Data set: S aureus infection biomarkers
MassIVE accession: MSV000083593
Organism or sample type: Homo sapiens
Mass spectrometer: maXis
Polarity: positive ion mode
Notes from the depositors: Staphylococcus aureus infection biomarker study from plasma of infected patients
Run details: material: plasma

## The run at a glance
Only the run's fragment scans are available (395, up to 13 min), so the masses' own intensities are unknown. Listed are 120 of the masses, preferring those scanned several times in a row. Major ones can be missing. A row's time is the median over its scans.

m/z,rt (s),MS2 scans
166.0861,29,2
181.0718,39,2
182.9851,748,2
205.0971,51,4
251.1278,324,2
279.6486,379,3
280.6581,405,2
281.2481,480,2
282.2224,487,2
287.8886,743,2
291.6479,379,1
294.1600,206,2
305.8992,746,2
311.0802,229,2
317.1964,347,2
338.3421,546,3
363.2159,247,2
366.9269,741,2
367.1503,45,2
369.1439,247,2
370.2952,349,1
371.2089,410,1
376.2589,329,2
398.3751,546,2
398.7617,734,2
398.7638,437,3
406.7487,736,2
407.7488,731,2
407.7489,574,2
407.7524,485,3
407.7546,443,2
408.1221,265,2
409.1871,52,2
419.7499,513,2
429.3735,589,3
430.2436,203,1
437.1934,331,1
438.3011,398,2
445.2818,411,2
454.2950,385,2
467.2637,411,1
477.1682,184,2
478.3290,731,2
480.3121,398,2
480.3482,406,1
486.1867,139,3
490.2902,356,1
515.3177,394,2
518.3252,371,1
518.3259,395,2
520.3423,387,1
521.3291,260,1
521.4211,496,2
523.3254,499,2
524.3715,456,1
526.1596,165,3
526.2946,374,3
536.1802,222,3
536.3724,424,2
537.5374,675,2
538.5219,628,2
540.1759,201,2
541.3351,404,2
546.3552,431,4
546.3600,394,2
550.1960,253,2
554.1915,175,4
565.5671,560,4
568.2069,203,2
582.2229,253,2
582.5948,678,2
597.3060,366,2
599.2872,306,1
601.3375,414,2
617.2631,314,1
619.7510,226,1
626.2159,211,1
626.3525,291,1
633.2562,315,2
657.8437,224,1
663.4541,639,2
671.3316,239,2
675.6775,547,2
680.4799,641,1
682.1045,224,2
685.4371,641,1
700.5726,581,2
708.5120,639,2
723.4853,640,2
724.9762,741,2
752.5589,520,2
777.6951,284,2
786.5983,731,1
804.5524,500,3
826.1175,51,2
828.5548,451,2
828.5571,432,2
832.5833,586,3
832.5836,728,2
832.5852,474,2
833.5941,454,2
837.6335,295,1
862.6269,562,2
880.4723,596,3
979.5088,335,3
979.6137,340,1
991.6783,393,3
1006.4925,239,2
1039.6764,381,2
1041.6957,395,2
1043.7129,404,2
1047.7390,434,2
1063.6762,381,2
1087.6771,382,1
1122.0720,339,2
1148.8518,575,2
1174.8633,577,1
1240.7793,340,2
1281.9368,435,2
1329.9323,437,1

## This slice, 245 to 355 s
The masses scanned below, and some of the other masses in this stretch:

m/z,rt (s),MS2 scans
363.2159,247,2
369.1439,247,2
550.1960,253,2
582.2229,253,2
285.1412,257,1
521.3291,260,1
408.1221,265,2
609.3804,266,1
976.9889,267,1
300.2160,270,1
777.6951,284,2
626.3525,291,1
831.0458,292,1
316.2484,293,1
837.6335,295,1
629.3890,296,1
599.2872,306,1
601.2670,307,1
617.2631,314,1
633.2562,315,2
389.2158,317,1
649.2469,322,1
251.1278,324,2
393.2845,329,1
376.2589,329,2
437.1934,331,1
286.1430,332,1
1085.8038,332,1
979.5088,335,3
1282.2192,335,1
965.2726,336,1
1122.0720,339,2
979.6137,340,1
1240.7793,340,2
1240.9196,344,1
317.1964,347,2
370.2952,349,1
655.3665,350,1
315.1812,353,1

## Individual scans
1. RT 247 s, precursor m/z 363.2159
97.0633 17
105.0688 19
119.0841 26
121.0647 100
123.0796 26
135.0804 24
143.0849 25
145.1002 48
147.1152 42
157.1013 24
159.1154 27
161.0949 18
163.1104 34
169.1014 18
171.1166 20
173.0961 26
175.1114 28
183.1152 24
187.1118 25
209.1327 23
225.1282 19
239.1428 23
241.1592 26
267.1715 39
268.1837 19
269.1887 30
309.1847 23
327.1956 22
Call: Putatively Hydrocortisone (C21H30O5, [M+H]+): C12(C)CC(O)C3C(CCC4=CC(=O)CCC43C)C1CCC2(O)C(=O)CO Regioisomers cannot be ruled out by MS2. Class: Steroids and steroid derivatives.
Peak formulas, by exact mass: 97.0633 C6H9O+; 105.0688 C8H9+; 119.0841 C9H11+; 121.0647 C8H9O+; 123.0796 C8H11O+; 135.0804 C9H11O+; 143.0849 C11H11+; 145.1002 C11H13+; 147.1152 C11H15+; 157.1013 C12H13+; 159.1154 C12H15+; 161.0949 C11H13O+; 163.1104 C11H15O+; 169.1014 C13H13+; 171.1166 C13H15+; 173.0961 C12H13O+; 175.1114 C12H15O+; 183.1152 C14H15+; 187.1118 C13H15O+; 241.1592 C17H21O+; 269.1887 C19H25O+; 309.1847 C21H25O2+

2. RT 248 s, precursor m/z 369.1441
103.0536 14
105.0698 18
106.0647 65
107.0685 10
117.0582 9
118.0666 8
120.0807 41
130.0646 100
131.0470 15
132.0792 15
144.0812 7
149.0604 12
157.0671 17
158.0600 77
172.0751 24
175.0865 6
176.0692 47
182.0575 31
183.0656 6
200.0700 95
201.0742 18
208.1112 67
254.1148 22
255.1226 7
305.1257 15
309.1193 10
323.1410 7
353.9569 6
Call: Ion C20H21N2O5+, likely [M+H]+ of C20H20N2O5; structure open. Class: Carboxylic acids and derivatives.
Peak formulas, by exact mass: 103.0536 C8H7+; 105.0698 C8H9+; 106.0647 C7H8N+; 118.0666 C8H8N+; 120.0807 C8H10N+; 130.0646 C9H8N+; 131.0470 C4H7N2O3+; 132.0792 C9H10N+; 144.0812 C10H10N+; 149.0604 C9H9O2+; 158.0600 C10H8NO+; 172.0751 C11H10NO+; 175.0865 C10H11N2O+; 176.0692 C10H10NO2+; 183.0656 C9H11O4+; 200.0700 C12H10NO2+; 208.1112 C15H14N+; 323.1410 C19H19N2O3+
Ranked candidates for C20H20N2O5 [M+H]+: O=C(O)CC(N=Cc1ccccc1)C(=O)NC(Cc1ccccc1)C(=O)O (in silico) 13%; O=C(O)CC1NC(c2ccccc2)N(C(Cc2ccccc2)C(=O)O)C1=O (in silico) 5%; none of these 82%

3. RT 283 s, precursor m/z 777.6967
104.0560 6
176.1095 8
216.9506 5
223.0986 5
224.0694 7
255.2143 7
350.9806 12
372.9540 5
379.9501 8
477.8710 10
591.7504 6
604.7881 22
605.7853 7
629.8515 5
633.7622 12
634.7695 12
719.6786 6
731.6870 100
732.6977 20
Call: The ion is C47H94NaO6+. Class: Carboxylic acids and derivatives.
Peak formulas, by exact mass: 731.6870 C46H92NaO4+

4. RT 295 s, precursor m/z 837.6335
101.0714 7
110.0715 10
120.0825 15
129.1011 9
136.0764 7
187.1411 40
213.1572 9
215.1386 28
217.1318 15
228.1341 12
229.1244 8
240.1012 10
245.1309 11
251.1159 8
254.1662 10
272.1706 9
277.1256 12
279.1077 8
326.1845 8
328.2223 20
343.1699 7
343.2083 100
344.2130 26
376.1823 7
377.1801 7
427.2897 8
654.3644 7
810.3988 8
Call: Low-mass fragments fit 101.0714 C4H9N2O+.

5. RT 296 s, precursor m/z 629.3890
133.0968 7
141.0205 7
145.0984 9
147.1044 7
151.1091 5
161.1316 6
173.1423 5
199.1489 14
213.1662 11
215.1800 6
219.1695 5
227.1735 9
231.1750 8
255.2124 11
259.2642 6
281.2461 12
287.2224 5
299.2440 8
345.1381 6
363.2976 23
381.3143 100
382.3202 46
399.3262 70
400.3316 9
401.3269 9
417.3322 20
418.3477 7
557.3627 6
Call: Ion C33H57O11+, likely [M+H]+ of C33H56O11; structure open. Class: Steroids and steroid derivatives.
Peak formulas, by exact mass: 161.1316 C12H17+; 199.1489 C15H19+; 213.1662 C16H21+; 215.1800 C16H23+; 231.1750 C16H23O+; 255.2124 C19H27+; 259.2642 C16H35O2+; 281.2461 C18H33O2+; 287.2224 C16H31O4+; 345.1381 C12H25O11+; 399.3262 C27H43O2+; 401.3269 C23H45O5+; 417.3322 C27H45O3+; 557.3627 C30H53O9+

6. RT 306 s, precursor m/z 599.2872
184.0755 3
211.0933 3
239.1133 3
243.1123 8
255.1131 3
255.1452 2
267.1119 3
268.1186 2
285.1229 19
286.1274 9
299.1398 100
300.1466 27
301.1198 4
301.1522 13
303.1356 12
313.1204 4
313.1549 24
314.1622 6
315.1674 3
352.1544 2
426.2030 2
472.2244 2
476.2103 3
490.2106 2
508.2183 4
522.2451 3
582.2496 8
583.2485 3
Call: [M+H]+ of C34H38N4O6; a weak lead is C=CC1=C(C)C(=Cc2[nH]c(Cc3[nH]c(C=C4NC(=O)C(C)=C4C=C)c(C)c3CCC(=O)O)c(CCC(=O)OC)c2C)NC1=O or something close to it. Class: Tetrapyrroles and derivatives.
Peak formulas, by exact mass: 243.1123 C14H15N2O2+; 299.1398 C17H19N2O3+; 313.1549 C18H21N2O3+
Ranked candidates for C34H38N4O6 [M+H]+: C=CC1=C(C)C(=Cc2[nH]c(Cc3[nH]c(C=C4NC(=O)C(C)=C4C=C)c(C)c3CCC(=O)O)c(CCC(=O)OC)c2C)NC1=O 7%; C=CC1=C(C)C(=O)NC1=Cc1[nH]c(Cc2[nH]c(C=C3NC(=O)C(C)=C3C=C)c(C)c2CCC(=O)OC)c(CCC(=O)O)c1C 4%; none of these 89%

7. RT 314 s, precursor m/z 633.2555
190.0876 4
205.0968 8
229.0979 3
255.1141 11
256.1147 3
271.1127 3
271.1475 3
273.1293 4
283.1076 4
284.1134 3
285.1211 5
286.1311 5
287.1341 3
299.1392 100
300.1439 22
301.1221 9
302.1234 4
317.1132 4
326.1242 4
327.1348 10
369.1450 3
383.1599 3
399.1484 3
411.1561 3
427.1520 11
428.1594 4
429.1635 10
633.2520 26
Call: Ion formula probably C33H37N4O9+.
Peak formulas, by exact mass: 190.0876 C11H12NO2+; 205.0968 C11H13N2O2+; 255.1141 C15H15N2O2+; 283.1076 C16H15N2O3+; 299.1392 C17H19N2O3+; 326.1242 C15H20NO7+; 633.2520 C33H37N4O9+ precursor

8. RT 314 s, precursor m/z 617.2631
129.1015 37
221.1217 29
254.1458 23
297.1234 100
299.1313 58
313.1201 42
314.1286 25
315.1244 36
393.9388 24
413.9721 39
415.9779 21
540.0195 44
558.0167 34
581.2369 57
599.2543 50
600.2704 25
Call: Ion formula probably C33H37N4O8+. A better scan would help confirm this.
Peak formulas, by exact mass: 129.1015 C6H13N2O+; 297.1234 C17H17N2O3+; 314.1286 C20H16N3O+; 581.2369 C33H33N4O6+; 599.2543 C33H35N4O7+

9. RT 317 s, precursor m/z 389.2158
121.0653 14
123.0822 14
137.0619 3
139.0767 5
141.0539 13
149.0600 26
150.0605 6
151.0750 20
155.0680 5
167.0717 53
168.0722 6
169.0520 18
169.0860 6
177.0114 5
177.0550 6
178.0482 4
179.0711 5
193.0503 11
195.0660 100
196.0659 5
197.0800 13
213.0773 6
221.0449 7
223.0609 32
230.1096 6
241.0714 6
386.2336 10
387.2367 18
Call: Ion formula probably C19H33O8+. A better scan would help confirm this.
Peak formulas, by exact mass: 121.0653 C8H9O+; 123.0822 C8H11O+; 139.0767 C8H11O2+; 141.0539 C7H9O3+; 149.0600 C9H9O2+; 151.0750 C9H11O2+; 167.0717 C9H11O3+; 169.0860 C9H13O3+; 177.0550 C10H9O3+; 179.0711 C10H11O3+; 193.0503 C10H9O4+; 195.0660 C10H11O4+; 197.0800 C10H13O4+; 213.0773 C10H13O5+

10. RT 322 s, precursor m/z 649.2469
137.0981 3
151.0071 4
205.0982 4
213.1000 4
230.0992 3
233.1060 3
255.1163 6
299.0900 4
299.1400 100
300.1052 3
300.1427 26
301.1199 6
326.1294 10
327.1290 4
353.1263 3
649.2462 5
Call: Candidate ion formulas, none certain: C27H41N2O16+, score 0.08.

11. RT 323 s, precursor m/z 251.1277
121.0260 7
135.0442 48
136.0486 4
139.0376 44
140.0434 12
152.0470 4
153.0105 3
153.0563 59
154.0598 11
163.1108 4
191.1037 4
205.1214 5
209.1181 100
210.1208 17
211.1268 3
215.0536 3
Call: Ion C14H19O4+, likely [M+H]+ of C14H18O4; structure open.
Peak formulas, by exact mass: 135.0442 C8H7O2+; 139.0376 C7H7O3+; 153.0563 C8H9O3+; 205.1214 C13H17O2+; 209.1181 C12H17O3+

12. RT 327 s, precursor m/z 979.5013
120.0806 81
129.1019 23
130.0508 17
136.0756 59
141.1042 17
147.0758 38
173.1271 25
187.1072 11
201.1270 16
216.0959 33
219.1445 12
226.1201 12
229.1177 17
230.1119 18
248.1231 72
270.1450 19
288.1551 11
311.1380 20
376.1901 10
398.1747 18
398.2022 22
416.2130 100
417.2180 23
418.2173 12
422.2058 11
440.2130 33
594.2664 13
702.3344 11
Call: Low-mass fragments fit 141.1042 C7H13N2O+.

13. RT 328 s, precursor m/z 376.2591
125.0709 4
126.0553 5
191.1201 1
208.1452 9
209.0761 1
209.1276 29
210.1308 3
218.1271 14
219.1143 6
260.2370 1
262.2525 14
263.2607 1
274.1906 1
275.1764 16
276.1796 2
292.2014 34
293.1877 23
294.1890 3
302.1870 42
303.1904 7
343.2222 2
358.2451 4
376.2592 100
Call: Likely CC(C)(C)C(=O)Nc1cc(NC(=O)C(C)(C)C)cc(NC(=O)C(C)(C)C)c1 (C21H33N3O3, [M+H]+). Class: Benzene and substituted derivatives.
Peak formulas, by exact mass: 125.0709 C6H9N2O+; 126.0553 C6H8NO2+; 208.1452 C11H18N3O+; 209.1276 C11H17N2O2+; 218.1271 C12H16N3O+; 219.1143 C12H15N2O2+; 262.2525 C18H32N+; 275.1764 C16H23N2O2+ (piece *c1cc(NC(=O)C(C)(C)C)cc(NC(=O)C(C)(C)C)c1); 292.2014 C16H26N3O2+ (piece *Nc1cc(NC(=O)C(C)(C)C)cc(NC(=O)C(C)(C)C)c1); 302.1870 C17H24N3O2+; 376.2592 C21H34N3O3+ precursor
Ranked candidates for C21H33N3O3 [M+H]+: CC(C)(C)C(=O)Nc1cc(NC(=O)C(C)(C)C)cc(NC(=O)C(C)(C)C)c1 70%; none of these 30%

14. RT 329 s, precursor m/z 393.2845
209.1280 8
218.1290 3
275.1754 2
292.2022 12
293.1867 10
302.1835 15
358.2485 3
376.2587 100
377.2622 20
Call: Elutes with scan 13, and the two masses fit one molecule, C21H33N3O3, as [M+H]+ there and [M+NH4]+ here. [M+NH4]+ of C21H33N3O3; best candidate, uncertain: CC(C)(C)C(=O)Nc1cc(NC(=O)C(C)(C)C)cc(NC(=O)C(C)(C)C)c1. Class: Benzene and substituted derivatives.
Peak formulas, by exact mass: 209.1280 C11H17N2O2+; 292.2022 C16H26N3O2+; 293.1867 C16H25N2O3+; 376.2587 C21H34N3O3+
Ranked candidates for C21H33N3O3 [M+NH4]+: CC(C)(C)C(=O)Nc1cc(NC(=O)C(C)(C)C)cc(NC(=O)C(C)(C)C)c1 67%; N-[3,5-bis(2-methylbutanoylamino)phenyl]-2-methylbutanamide, CCC(C)C(=O)Nc1cc(NC(=O)C(C)CC)cc(NC(=O)C(C)CC)c1 5%; none of these 28%

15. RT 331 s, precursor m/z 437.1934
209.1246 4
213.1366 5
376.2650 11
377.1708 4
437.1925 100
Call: The ion is C24H30NaO6+. Another ion of the same compound would help confirm this.

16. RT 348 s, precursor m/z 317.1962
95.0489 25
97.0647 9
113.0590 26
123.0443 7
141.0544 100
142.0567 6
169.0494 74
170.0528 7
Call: Ion C16H29O6+, likely [M+H]+ of C16H28O6; structure open.
Peak formulas, by exact mass: 95.0489 C6H7O+; 97.0647 C6H9O+; 113.0590 C6H9O2+; 123.0443 C7H7O2+; 141.0544 C7H9O3+; 169.0494 C8H9O4+

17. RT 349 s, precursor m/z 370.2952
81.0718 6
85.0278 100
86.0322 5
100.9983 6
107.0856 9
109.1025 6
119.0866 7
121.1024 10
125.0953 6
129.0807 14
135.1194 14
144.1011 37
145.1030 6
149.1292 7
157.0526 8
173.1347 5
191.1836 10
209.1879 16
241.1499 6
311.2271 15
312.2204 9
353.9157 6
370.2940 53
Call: Tentatively the lipid CAR 14:1 (C21H40NO4, [M]+).
Peak formulas, by exact mass: 81.0718 C6H9+; 85.0278 C4H5O2+; 107.0856 C8H11+; 109.1025 C8H13+; 119.0866 C9H11+; 121.1024 C9H13+; 125.0953 C8H13O+; 144.1011 C7H14NO2+; 173.1347 C13H17+; 209.1879 C14H25O+; 312.2204 C17H30NO4+; 370.2940 C21H40NO4+ precursor

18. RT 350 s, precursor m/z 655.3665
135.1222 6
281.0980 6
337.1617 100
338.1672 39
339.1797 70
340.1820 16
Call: Elutes with scan 16, and the two masses fit one molecule, C16H28O6, as [M+H]+ there and [2M+Na]+ here. Without that clue: Candidate ion formulas, none certain: C41H51O7+, score 0.17; C34H55O12+, score 0.10.

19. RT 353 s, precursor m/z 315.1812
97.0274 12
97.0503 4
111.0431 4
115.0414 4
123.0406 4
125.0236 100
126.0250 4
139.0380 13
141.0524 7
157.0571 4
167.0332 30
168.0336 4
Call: Ion formula probably C16H27O6+.
Peak formulas, by exact mass: 97.0274 C5H5O2+; 125.0236 C6H5O3+; 139.0380 C7H7O3+; 167.0332 C8H7O4+

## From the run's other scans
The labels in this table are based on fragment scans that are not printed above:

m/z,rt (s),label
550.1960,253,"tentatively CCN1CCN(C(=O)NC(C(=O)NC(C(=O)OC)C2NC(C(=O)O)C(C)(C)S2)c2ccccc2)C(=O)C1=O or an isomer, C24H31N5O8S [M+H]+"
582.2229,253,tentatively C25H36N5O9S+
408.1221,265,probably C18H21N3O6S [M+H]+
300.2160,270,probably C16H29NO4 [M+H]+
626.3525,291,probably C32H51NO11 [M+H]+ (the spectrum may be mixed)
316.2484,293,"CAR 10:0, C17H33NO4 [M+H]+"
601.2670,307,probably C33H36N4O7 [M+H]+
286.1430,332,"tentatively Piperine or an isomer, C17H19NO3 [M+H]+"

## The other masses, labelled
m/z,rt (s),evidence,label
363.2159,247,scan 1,"putatively Hydrocortisone, C21H30O5 [M+H]+"
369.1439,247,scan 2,probably C20H20N2O5 [M+H]+
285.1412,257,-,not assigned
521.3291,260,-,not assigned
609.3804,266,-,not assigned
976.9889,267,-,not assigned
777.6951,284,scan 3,C47H94NaO6+
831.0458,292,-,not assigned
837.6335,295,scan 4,not assigned
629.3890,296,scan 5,probably C33H56O11 [M+H]+
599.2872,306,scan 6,"tentatively C=CC1=C(C)C(=Cc2[nH]c(Cc3[nH]c(C=C4NC(=O)C(C)=C4C=C)c(C)c3CCC(=O)O)c(CCC(=O)OC)c2C)NC1=O or an isomer, C34H38N4O6 [M+H]+"
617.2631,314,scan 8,tentatively C33H37N4O8+
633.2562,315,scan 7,tentatively C33H37N4O9+
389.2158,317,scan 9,tentatively C19H33O8+
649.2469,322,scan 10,not assigned
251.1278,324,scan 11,probably C14H18O4 [M+H]+
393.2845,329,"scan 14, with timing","probably [M+NH4]+ of the molecule that gives 376.2589 (C21H33N3O3), usually a lab contaminant"
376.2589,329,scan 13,"likely CC(C)(C)C(=O)Nc1cc(NC(=O)C(C)(C)C)cc(NC(=O)C(C)(C)C)c1, C21H33N3O3 [M+H]+, usually a lab contaminant"
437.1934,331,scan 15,probably C24H30NaO6+
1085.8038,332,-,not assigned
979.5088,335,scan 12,not assigned
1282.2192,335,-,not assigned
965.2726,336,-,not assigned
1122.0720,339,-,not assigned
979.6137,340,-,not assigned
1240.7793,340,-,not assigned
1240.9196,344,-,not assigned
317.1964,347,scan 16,probably C16H28O6 [M+H]+
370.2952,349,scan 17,"tentatively CAR 14:1, C21H40NO4 [M]+"
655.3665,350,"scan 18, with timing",probably [2M+Na]+ of the molecule that gives 317.1964 (C16H28O6)
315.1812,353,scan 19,tentatively C16H27O6+

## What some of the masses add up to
- At 329 s, 2 masses probably come from one molecule, likely CC(C)(C)C(=O)Nc1cc(NC(=O)C(C)(C)C)cc(NC(=O)C(C)(C)C)c1 (C21H33N3O3), usually a lab contaminant: 376.2589 [M+H]+ and 393.2845 [M+NH4]+.
- At 347 s, 2 masses probably come from one molecule, C16H28O6: 317.1964 [M+H]+ and 655.3665 [2M+Na]+.